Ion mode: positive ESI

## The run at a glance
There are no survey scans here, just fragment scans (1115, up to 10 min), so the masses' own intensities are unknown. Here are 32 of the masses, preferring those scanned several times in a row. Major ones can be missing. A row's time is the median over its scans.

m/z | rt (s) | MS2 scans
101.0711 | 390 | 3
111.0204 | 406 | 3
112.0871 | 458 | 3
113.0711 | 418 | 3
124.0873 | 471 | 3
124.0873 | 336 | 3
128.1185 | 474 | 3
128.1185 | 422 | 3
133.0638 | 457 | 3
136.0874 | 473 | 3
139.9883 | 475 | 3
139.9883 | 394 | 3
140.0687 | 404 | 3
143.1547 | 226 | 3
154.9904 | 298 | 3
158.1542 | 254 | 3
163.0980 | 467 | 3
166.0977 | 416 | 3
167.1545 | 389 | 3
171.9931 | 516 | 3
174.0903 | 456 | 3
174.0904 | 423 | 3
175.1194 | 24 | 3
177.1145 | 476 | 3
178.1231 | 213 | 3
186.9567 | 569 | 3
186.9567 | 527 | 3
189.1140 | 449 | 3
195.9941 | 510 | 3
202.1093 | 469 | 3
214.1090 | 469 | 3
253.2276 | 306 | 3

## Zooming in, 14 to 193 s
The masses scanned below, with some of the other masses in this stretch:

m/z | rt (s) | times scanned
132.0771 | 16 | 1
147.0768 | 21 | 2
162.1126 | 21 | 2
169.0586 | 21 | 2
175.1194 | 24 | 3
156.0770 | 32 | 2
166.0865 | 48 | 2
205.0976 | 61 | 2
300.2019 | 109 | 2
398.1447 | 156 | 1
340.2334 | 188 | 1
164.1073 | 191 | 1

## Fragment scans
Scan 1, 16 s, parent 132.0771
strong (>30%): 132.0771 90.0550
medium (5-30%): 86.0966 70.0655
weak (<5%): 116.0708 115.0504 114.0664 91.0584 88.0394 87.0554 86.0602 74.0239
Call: The ion is C4H10N3O2+. Likely class: Carboxylic acids and derivatives.
Peaks: 87.0554 = C3H7N2O+ (loss of CH3NO); 90.0550 = C3H8NO2+ (loss of CH2N2); 132.0771 = precursor

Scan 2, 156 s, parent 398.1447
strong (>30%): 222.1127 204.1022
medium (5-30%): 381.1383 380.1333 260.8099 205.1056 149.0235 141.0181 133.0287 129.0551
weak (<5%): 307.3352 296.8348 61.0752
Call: Ion formula probably C18H24NO9+. Likely class: Organooxygen compounds.
Peaks: 129.0551 = C6H9O3+; 133.0287 = C8H5O2+; 141.0181 = C6H5O4+; 149.0235 = C8H5O3+; 204.1022 = C12H14NO2+; 222.1127 = C12H16NO3+; 380.1333 = C18H22NO8+ (loss of H2O)

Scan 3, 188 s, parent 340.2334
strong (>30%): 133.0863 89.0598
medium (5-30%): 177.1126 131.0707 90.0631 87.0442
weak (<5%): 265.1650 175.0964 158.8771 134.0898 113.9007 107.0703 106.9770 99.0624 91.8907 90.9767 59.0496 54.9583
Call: Likely formula C15H30O7 ([M+NH4]+, ion C15H34NO7+).
Chance of each structure for C15H30O7 [M+NH4]+: C=C(C)OCCOCCOCCOCCOCCOCCO 0.17; CC=COCCOCCOCCOCCOCCOCCO 0.09; CC1(C)OCCOCCOCCOCCOCCOCCO1 (in silico) 0.05; none of these 0.69
Peaks: 87.0442 = C4H7O2+; 89.0598 = C4H9O2+; 131.0707 = C6H11O3+; 133.0863 = C6H13O3+; 177.1126 = C8H17O4+

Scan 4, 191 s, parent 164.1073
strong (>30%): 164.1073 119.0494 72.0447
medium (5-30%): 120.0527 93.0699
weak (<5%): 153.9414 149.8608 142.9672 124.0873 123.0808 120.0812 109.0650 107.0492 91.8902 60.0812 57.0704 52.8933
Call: Likely formula C10H13NO ([M+H]+, ion C10H14NO+).
Chance of each structure for C10H13NO [M+H]+: n,n,3-trimethylbenzamide, Cc1cccc(C(=O)N(C)C)c1 0.10; N,N-dimethylcyclohepta-1,3,6-triene-1-carboxamide, CN(C)C(=O)C1=CC=CCC=C1 0.09; N,N,4-trimethylbenzamide, Cc1ccc(C(=O)N(C)C)cc1 0.06; N,N,2-trimethylbenzamide, Cc1ccccc1C(=O)N(C)C 0.06; none of these 0.69
Peaks: 72.0447 = C3H6NO+ (loss of C7H8); 93.0699 = C7H9+ (loss of C3H5NO); 109.0650 = C7H9O+ (loss of C3H5N); 119.0494 = C8H7O+ (loss of C2H7N); 120.0812 = C8H10N+ (loss of C2H4O); 164.1073 = precursor

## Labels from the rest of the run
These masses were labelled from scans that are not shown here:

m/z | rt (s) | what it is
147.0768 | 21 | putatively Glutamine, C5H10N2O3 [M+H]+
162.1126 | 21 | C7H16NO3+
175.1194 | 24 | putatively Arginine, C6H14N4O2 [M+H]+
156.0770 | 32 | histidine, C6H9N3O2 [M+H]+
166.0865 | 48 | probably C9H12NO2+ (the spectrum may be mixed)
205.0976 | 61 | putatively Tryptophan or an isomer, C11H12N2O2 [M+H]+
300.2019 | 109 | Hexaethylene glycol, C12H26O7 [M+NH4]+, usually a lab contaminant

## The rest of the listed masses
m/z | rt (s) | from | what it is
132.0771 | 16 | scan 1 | C4H10N3O2+
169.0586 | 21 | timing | probably [M+Na]+ of the molecule that gives 147.0768 (putatively Glutamine)
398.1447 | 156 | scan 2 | tentatively C18H24NO9+
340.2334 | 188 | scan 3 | probably C15H30O7 [M+NH4]+, in a PEG-type series, so probably a contaminant
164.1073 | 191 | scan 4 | probably C10H13NO [M+H]+

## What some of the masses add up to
- At 21 s, 2 masses probably come from one molecule, putatively Glutamine (C5H10N2O3): 147.0768 [M+H]+ and 169.0586 [M+Na]+.